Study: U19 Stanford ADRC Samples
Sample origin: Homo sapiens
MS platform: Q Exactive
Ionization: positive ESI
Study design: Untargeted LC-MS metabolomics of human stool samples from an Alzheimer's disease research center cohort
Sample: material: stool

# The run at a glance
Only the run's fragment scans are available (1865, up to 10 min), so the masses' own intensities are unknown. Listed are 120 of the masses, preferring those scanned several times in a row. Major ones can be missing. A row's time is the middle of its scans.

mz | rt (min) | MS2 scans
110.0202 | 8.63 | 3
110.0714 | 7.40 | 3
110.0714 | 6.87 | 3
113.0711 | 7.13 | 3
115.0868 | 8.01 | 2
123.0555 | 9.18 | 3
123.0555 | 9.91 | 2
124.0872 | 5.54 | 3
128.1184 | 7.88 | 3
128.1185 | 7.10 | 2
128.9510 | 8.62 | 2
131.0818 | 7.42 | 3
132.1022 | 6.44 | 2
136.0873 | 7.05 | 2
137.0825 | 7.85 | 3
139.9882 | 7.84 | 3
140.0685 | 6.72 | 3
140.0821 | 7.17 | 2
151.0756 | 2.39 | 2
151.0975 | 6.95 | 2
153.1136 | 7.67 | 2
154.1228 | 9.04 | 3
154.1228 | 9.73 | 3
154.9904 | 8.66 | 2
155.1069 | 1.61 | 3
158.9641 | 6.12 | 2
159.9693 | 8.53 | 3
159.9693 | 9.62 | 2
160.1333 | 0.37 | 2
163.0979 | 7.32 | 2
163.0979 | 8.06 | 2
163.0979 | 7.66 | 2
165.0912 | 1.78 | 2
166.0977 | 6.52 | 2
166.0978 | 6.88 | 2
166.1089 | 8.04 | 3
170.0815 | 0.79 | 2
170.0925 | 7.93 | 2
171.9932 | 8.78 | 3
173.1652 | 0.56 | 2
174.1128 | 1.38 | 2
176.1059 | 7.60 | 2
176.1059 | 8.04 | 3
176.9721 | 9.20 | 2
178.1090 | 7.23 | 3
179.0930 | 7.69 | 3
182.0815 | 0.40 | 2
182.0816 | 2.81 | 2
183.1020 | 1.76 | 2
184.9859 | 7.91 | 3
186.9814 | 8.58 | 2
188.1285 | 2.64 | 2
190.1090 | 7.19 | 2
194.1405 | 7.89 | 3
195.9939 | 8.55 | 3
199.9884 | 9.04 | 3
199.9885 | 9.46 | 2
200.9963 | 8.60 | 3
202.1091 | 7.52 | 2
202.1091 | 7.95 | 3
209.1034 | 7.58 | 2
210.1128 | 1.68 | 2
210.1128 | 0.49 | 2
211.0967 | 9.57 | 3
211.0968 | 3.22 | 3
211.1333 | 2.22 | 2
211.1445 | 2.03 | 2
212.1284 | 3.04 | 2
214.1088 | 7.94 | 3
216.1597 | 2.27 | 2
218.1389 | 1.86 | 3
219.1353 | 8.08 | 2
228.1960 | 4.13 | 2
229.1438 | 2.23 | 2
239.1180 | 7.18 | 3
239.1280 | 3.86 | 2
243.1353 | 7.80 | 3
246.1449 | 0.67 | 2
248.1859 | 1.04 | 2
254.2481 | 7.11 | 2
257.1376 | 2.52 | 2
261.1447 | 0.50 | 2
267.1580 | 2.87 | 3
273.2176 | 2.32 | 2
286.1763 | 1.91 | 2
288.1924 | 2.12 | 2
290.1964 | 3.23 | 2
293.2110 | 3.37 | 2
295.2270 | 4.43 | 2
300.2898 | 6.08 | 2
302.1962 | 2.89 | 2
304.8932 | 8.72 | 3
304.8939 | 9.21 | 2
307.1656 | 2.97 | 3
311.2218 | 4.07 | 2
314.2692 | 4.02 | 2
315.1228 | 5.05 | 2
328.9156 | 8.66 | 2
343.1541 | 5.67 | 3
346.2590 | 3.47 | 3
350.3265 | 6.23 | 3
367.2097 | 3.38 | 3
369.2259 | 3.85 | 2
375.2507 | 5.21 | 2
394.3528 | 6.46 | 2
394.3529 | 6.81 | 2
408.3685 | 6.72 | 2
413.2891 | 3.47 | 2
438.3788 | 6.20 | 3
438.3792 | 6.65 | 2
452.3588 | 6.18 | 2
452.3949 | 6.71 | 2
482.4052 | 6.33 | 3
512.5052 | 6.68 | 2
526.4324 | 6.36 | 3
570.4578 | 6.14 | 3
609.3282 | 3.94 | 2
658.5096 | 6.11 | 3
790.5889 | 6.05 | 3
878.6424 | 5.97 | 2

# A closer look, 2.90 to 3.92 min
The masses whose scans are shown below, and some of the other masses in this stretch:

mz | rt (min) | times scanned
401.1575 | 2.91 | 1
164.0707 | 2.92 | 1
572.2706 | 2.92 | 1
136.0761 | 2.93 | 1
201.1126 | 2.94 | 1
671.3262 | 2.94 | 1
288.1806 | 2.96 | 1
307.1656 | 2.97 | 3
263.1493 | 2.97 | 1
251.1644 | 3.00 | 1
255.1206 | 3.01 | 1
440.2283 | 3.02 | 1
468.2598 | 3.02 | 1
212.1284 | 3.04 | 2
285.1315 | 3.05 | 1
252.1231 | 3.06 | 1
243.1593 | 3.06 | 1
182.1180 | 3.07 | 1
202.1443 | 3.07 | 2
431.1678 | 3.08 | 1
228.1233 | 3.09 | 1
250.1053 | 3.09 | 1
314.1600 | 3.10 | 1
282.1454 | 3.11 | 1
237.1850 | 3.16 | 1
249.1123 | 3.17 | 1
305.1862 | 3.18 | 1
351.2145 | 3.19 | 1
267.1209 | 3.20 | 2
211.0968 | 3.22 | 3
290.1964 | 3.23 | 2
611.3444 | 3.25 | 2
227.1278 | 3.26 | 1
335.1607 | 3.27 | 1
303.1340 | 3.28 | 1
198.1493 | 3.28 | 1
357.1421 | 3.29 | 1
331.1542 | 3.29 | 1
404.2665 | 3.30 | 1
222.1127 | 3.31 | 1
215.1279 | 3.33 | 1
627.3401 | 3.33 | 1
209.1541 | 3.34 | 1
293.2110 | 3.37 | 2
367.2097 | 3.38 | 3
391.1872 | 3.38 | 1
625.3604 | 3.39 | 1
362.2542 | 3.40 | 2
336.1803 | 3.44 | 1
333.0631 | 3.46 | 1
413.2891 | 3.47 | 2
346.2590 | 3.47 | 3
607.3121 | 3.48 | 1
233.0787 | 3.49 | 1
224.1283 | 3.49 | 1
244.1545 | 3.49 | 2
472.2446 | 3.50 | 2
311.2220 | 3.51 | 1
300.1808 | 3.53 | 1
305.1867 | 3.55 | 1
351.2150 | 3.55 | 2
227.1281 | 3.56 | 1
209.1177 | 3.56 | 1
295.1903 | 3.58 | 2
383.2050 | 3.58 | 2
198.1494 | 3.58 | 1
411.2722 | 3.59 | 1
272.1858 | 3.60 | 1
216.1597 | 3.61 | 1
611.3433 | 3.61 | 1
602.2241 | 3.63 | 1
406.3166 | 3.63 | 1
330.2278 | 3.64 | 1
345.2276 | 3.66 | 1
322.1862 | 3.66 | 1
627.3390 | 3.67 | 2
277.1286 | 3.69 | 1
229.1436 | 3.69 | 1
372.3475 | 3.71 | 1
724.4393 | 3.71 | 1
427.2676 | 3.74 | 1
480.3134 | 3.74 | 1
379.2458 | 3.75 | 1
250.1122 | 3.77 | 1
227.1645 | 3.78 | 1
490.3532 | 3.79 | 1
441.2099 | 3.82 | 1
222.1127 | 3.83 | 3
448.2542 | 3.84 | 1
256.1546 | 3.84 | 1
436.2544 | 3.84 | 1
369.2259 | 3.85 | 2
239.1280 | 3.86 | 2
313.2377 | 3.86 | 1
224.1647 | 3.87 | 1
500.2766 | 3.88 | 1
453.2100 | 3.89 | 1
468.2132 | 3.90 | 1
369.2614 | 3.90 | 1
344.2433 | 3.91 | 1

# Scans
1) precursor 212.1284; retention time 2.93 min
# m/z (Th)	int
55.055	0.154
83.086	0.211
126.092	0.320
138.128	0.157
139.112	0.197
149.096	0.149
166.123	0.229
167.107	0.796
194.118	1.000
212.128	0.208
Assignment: The ion is C11H18NO3+.

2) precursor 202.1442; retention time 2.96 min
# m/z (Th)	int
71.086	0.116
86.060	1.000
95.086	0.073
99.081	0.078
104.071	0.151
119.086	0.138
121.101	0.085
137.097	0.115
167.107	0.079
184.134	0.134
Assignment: Fragment formulas: 184.134 C10H18NO2+, 119.086 C9H11+, 104.071 C4H10NO2+, 86.060 C4H8NO+. C10H20NO3+; most likely C10H19NO3 as [M+H]+. No structure assigned.

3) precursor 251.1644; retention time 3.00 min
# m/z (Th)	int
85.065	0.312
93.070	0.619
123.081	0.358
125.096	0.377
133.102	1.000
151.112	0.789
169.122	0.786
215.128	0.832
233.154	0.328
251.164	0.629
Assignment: The ion is C15H23O3+.

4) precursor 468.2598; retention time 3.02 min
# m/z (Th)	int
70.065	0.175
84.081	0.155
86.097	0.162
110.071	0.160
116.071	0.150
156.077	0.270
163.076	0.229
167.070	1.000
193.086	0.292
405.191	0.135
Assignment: Peaks explained: 193.086 C11H13O3+, 167.070 C9H11O3+. Best ion formula, uncertain: C24H38NO8+.

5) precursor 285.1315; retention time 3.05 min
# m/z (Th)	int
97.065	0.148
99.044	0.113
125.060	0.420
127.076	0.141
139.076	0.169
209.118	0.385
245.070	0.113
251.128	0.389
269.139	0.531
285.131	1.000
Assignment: Small ions: 127.076 C7H11O2+, 99.044 C5H7O2+, 97.065 C6H9O+.

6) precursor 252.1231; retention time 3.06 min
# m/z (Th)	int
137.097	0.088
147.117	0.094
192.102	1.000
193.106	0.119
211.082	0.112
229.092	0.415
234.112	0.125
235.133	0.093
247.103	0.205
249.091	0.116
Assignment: The ion is C13H18NO4+.

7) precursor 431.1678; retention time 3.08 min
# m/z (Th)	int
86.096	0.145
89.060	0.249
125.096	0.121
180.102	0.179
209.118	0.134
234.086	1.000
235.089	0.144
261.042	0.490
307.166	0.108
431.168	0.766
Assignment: Small ions: 125.096 C8H13O+, 89.060 C4H9O2+, 86.096 C5H12N+. Often a marker: 89.060 (polyethylene glycol unit); isomers are possible.

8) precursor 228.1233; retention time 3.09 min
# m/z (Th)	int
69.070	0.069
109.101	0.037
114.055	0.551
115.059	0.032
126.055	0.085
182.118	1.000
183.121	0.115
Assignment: Fragment formulas: 182.118 C10H16NO2+, 126.055 C6H8NO2+, 114.055 C5H8NO2+, 69.070 C5H9+. C11H18NO4+; most likely C11H17NO4 as [M+H]+. No structure assigned.
Structure candidates for C11H17NO4 [M+H]+, most likely first:
2-(2,6-dioxopiperidin-1-yl)-4-methylpentanoic acid, CC(C)CC(C(=O)O)N1C(=O)CCCC1=O, p=14%
2-(2,6-dioxopiperidin-1-yl)-3-methylpentanoic acid, CCC(C)C(C(=O)O)N1C(=O)CCCC1=O, p=14%
2-(2,6-dioxopiperidin-1-yl)hexanoic acid, CCCCC(C(=O)O)N1C(=O)CCCC1=O, p=8%
other, p=64%

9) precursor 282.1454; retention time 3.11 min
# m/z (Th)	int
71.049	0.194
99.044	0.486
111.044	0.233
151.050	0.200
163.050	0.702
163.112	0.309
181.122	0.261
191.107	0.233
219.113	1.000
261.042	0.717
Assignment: Small ions: 163.112 C11H15O+, 111.044 C6H7O2+, 99.044 C5H7O2+, 71.049 C4H7O+.

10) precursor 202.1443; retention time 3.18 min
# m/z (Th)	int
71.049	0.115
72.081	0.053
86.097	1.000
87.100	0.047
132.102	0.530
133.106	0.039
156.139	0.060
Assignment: C10H20NO3+; most likely C10H19NO3 as [M+H]+. No structure assigned.

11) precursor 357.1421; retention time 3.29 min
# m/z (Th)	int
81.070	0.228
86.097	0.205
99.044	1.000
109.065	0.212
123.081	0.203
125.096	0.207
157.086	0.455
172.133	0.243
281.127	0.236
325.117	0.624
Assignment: Neutral losses: CH4O to 325.117. C17H22N2NaO5+; most likely C17H22N2O5 as [M+Na]+. No structure assigned. This ion alone may not settle the call.

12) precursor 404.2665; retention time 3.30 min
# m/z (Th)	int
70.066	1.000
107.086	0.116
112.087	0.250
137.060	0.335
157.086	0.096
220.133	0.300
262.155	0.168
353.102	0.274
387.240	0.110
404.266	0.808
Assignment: Neutral losses: NH3 to 387.240. Peaks explained: 220.133 C13H18NO2+, 137.060 C8H9O2+, 70.066 C4H8N+. C21H34N5O3+; most likely C21H33N5O3 as [M+H]+. No structure assigned.

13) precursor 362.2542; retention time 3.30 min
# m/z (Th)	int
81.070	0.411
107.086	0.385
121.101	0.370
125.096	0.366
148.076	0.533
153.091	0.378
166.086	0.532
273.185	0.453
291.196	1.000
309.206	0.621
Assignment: Fragments: 309.206 C18H29O4+, 291.196 C18H27O3+, 166.086 C9H12NO2+. The ion is C18H36NO6+.

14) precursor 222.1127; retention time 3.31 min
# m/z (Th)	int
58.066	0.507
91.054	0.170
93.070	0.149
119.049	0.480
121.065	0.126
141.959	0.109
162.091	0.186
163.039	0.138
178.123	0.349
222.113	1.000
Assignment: Assigned product ions: 178.123 C11H16NO+, 119.049 C8H7O+, 58.066 C3H8N+. The ion is C12H16NO3+.

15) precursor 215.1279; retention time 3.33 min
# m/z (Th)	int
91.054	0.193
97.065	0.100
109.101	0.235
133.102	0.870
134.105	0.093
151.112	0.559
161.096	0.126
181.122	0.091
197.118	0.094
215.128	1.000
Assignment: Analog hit: Dodecanedioic acid | O=C(O)CCCCCCCCCCC(=O)O | [M+H]+ | delta -16.0313 | -CH4. So [M+H]+ of C11H18O4. The scaffold is a hypothesis.

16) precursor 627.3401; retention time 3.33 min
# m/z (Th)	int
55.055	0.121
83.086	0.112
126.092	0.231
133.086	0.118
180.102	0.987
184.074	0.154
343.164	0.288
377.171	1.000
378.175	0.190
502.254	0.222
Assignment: C33H47N4O8+; most likely C33H46N4O8 as [M+H]+. No structure assigned.

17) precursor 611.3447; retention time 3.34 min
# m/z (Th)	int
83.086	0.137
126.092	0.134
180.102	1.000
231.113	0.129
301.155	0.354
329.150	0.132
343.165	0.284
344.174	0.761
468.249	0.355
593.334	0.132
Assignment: Assigned ions: 468.249 C26H34N3O5+, 301.155 C17H21N2O3+, 180.102 C10H14NO2+. C33H47N4O7+; most likely C33H46N4O7 as [M+H]+. No structure assigned.

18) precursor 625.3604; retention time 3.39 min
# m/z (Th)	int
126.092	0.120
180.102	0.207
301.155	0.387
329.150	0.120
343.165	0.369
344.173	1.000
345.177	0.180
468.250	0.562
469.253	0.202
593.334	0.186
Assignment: Fragments: 468.250 C26H34N3O5+, 301.155 C17H21N2O3+. C34H49N4O7+; most likely C34H48N4O7 as [M+H]+. No structure assigned.

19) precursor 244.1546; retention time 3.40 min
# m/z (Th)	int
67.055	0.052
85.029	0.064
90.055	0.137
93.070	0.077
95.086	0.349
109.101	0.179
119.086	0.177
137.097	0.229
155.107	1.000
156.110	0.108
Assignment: The ion is C12H22NO4+.

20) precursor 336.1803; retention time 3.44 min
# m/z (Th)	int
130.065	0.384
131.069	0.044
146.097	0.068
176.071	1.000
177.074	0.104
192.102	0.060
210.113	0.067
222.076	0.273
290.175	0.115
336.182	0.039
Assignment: Assigned ions: 176.071 C10H10NO2+, 130.065 C9H8N+. C18H26NO5+; most likely C18H25NO5 as [M+H]+. No structure assigned.
Structure candidates for C18H25NO5 [M+H]+, most likely first:
CCCCCC(=O)CC(NC(Cc1ccccc1)C(=O)O)C(=O)O (in silico), p=17%
other, p=83%

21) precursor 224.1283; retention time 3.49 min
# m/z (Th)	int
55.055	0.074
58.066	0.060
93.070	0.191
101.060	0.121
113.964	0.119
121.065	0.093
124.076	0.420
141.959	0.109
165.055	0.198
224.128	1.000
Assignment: Assigned ions: 165.055 C9H9O3+, 124.076 C7H10NO+. The ion is C12H18NO3+.

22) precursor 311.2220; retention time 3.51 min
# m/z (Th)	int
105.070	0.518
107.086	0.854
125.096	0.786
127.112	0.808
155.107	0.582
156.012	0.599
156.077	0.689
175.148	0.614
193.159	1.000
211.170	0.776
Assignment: The ion is C18H31O4+.

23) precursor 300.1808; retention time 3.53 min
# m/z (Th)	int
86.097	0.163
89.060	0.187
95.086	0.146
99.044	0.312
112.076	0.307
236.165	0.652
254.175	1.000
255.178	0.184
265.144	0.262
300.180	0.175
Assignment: The ion is C15H26NO5+.

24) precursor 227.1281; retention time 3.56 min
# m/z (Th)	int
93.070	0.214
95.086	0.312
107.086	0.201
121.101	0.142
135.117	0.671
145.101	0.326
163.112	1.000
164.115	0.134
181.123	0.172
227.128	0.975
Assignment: The ion is C12H19O4+.

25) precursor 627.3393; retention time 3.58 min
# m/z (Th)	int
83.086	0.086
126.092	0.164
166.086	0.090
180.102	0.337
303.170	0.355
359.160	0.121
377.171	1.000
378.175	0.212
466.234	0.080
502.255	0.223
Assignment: C33H47N4O8+; most likely C33H46N4O8 as [M+H]+. No structure assigned. Class: Tetrapyrroles and derivatives.

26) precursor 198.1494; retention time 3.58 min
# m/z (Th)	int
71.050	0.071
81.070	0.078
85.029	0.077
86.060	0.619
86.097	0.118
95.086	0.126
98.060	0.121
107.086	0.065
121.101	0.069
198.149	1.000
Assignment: Peaks explained: 95.086 C7H11+, 86.060 C4H8NO+. The ion is C11H20NO2+.

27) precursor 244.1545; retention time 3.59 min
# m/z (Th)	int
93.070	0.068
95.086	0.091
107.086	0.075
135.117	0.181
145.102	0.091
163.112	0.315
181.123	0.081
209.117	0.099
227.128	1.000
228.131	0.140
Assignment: The ion is C12H22NO4+.

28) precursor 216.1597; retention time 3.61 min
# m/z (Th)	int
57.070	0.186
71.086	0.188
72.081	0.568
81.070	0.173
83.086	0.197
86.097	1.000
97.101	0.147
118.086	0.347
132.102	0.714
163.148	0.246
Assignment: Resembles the [M+H]+ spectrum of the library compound (CCCCCCCCC(=O)NC(CCC)C(=O)O, m/z 258.2064); the precursor differs by -C3H6. Formula C11H21NO3, [M+H]+. The scaffold is a hypothesis.

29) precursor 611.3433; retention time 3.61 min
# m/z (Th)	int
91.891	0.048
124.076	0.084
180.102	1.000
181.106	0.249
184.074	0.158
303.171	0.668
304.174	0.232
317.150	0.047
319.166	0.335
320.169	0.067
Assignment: The ion is C33H47N4O7+.

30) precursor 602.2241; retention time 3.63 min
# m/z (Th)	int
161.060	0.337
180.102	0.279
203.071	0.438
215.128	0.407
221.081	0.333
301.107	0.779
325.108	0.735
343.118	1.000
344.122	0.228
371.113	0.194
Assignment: Best ion formula, uncertain: C30H36NO12+.

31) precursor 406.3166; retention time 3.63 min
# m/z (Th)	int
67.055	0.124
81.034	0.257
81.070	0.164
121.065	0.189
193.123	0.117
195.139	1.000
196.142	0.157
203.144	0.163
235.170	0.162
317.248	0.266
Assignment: Peaks explained: 317.248 C21H33O2+, 195.139 C12H19O2+, 81.034 C5H5O+. C21H44NO6+; most likely C21H40O6 as [M+NH4]+. No structure assigned.

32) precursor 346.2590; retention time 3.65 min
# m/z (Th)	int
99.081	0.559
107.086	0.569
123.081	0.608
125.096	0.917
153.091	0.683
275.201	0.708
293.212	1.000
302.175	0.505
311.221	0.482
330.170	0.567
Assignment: The ion is C18H36NO5+.

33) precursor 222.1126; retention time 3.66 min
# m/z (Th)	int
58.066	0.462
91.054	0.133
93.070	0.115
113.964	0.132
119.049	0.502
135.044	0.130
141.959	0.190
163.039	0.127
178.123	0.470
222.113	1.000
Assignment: Peaks explained: 178.123 C11H16NO+, 119.049 C8H7O+, 91.054 C7H7+, 58.066 C3H8N+. The ion is C12H16NO3+.

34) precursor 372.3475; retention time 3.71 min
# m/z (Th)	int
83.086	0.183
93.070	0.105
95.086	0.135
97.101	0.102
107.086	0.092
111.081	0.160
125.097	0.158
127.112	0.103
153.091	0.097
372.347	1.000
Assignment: Best ion formula, uncertain: C22H46NO3+.

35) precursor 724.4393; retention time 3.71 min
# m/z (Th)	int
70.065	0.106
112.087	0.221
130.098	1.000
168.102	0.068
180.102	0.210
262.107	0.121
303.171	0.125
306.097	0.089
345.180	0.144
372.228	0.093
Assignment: Small ions: 130.098 C5H12N3O+, 112.087 C5H10N3+, 70.065 C4H8N+. Candidate ion formulas, none certain: C37H62N3O11+ 0.11.

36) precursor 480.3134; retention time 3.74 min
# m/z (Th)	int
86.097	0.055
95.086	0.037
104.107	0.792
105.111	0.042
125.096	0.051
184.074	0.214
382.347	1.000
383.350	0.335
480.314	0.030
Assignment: C27H46NO4S+; most likely C27H45NO4S as [M+H]+. No structure assigned. This scan alone may not settle the call.

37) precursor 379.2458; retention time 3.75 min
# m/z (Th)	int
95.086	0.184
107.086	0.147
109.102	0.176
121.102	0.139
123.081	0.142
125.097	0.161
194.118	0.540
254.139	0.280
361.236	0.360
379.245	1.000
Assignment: Neutral losses: H2O to 361.236. Best ion formula, uncertain: C20H36NaO5+. This scan alone may not settle the call.
Structure candidates for C20H36O5 [M+Na]+, most likely first:
PGF1alpha (LMFA03010137), CCCCCC(O)C=CC1C(O)CC(O)C1CCCCCCC(=O)O, p=18%
other, p=82%

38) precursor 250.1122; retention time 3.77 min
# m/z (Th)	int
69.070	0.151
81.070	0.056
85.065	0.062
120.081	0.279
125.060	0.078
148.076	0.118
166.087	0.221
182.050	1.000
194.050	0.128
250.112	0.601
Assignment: Neutral losses: C4H8 to 194.050, C5H8 to 182.050. Best ion formula, uncertain: C11H16N5S+. This spectrum alone may not be enough to confirm it.
Structure candidates for C11H15N5S [M+H]+, most likely first:
N-(3-methylbut-2-enyl)-2-methylsulfanyl-7H-purin-6-amine, CSc1nc(NCC=C(C)C)c2[nH]cnc2n1, p=21%
other, p=79%

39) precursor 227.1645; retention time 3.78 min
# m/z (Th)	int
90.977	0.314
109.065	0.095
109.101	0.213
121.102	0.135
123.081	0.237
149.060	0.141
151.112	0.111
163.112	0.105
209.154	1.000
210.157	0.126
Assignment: C13H23O3+; most likely C13H22O3 as [M+H]+. No structure assigned.

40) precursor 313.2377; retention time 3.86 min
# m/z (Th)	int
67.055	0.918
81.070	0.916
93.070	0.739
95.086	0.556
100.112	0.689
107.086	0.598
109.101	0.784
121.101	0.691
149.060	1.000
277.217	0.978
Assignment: Neutral losses: 2 H2O to 277.217. Small ions: 121.101 C9H13+, 109.101 C8H13+, 93.070 C7H9+, 81.070 C6H9+, 67.055 C5H7+.

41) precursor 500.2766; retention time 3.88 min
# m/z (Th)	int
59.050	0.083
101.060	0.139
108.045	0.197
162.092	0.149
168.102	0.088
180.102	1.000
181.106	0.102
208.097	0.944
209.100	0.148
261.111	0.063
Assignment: Small ions: 108.045 C6H6NO+, 101.060 C5H9O2+, 59.050 C3H7O+. Candidate ion formulas, none certain: C27H38N3O6+ 0.25.

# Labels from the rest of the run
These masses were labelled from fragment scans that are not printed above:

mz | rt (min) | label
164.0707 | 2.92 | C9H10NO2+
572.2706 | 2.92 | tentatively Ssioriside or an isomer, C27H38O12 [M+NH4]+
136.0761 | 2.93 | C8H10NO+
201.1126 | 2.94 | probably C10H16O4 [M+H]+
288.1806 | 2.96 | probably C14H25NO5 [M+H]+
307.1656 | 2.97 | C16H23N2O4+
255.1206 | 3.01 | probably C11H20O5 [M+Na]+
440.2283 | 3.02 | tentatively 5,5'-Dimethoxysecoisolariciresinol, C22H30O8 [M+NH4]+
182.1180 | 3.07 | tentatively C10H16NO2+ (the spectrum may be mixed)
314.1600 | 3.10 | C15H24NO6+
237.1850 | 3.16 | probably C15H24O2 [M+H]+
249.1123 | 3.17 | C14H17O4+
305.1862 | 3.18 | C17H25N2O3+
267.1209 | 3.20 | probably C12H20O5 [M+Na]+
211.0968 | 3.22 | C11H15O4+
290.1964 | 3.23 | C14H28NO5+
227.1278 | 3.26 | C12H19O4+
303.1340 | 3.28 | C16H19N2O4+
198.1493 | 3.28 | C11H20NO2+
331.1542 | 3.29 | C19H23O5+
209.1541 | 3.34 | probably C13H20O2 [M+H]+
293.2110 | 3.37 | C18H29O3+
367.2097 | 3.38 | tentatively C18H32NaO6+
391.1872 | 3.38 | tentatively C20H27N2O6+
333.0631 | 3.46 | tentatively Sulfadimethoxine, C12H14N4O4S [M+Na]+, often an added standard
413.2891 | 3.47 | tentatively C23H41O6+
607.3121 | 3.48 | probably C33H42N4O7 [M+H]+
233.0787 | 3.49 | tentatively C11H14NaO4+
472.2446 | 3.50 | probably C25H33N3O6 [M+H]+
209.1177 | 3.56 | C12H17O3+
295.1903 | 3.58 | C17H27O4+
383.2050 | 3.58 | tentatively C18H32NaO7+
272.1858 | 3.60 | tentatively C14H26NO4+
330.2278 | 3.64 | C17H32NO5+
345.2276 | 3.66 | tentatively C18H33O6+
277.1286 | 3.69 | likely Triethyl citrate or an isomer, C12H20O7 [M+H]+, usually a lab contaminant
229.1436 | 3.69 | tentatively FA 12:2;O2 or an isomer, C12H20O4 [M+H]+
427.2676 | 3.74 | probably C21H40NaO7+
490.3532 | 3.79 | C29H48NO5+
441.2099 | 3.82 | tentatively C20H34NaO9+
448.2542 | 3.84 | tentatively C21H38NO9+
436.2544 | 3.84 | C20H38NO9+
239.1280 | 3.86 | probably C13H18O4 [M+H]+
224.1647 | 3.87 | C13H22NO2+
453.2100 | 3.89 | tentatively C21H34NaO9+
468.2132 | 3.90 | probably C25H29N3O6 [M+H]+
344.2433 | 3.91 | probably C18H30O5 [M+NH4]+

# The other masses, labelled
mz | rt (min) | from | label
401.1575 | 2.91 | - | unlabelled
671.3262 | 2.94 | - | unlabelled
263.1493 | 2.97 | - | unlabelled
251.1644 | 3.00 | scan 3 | C15H23O3+
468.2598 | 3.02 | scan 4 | tentatively C24H38NO8+
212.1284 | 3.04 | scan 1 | C11H18NO3+
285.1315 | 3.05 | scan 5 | unlabelled
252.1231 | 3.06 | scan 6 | C13H18NO4+
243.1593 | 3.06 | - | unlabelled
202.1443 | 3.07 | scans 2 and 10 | probably C10H19NO3 [M+H]+
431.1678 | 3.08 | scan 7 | unlabelled
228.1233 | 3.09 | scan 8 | probably C11H17NO4 [M+H]+
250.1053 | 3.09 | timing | probably [M+Na]+ of the molecule that gives 228.1233 (C11H17NO4)
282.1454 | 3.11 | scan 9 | unlabelled
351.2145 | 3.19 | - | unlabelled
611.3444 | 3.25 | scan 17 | probably C33H46N4O7 [M+H]+
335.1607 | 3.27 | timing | probably [M+H]+ of the molecule that gives 357.1421 (C17H22N2O5)
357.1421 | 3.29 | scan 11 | probably C17H22N2O5 [M+Na]+
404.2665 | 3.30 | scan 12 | probably C21H33N5O3 [M+H]+
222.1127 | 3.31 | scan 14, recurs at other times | C12H16NO3+ (perhaps background, or a peak's tail)
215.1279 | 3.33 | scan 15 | probably C11H18O4 [M+H]+
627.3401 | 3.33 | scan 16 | probably C33H46N4O8 [M+H]+
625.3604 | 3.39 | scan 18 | probably C34H48N4O7 [M+H]+
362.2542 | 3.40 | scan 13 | C18H36NO6+
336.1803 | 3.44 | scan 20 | probably C18H25NO5 [M+H]+
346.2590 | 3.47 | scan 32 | C18H36NO5+
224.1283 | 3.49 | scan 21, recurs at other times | C12H18NO3+ (perhaps background, or a peak's tail)
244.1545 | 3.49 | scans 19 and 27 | C12H22NO4+
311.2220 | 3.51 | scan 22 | C18H31O4+
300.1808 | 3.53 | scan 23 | C15H26NO5+
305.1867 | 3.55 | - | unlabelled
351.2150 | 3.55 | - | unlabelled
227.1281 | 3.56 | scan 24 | C12H19O4+
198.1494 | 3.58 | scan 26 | C11H20NO2+
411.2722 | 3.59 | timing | probably [M+Na]+ of the molecule that gives 406.3166 (C21H40O6)
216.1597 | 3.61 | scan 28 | probably C11H21NO3 [M+H]+
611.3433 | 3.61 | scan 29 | C33H47N4O7+
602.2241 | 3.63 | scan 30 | tentatively C30H36NO12+
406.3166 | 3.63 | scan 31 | probably C21H40O6 [M+NH4]+
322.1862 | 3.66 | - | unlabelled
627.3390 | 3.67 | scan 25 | probably C33H46N4O8 [M+H]+
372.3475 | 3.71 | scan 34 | tentatively C22H46NO3+
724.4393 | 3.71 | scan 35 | unlabelled
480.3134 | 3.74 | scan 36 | probably C27H45NO4S [M+H]+
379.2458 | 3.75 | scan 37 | tentatively C20H36NaO5+
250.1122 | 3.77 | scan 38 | tentatively C11H16N5S+
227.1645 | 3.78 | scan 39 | probably C13H22O3 [M+H]+
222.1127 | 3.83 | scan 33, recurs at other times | C12H16NO3+ (perhaps background, or a peak's tail)
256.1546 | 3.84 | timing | probably [M+NH4]+ of the molecule that gives 239.1280 (C13H18O4)
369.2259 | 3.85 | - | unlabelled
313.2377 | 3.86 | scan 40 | unlabelled
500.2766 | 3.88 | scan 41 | unlabelled
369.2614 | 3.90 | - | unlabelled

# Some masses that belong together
- At 3.09 min, 2 masses probably come from one molecule, C11H17NO4: 228.1233 [M+H]+ and 250.1053 [M+Na]+.
- At 3.29 min, 2 masses probably come from one molecule, C17H22N2O5: 357.1421 [M+Na]+ and 335.1607 [M+H]+.
- At 3.63 min, 2 masses probably come from one molecule, C21H40O6: 406.3166 [M+NH4]+ and 411.2722 [M+Na]+.
- At 3.86 min, 2 masses probably come from one molecule, C13H18O4: 239.1280 [M+H]+ and 256.1546 [M+NH4]+.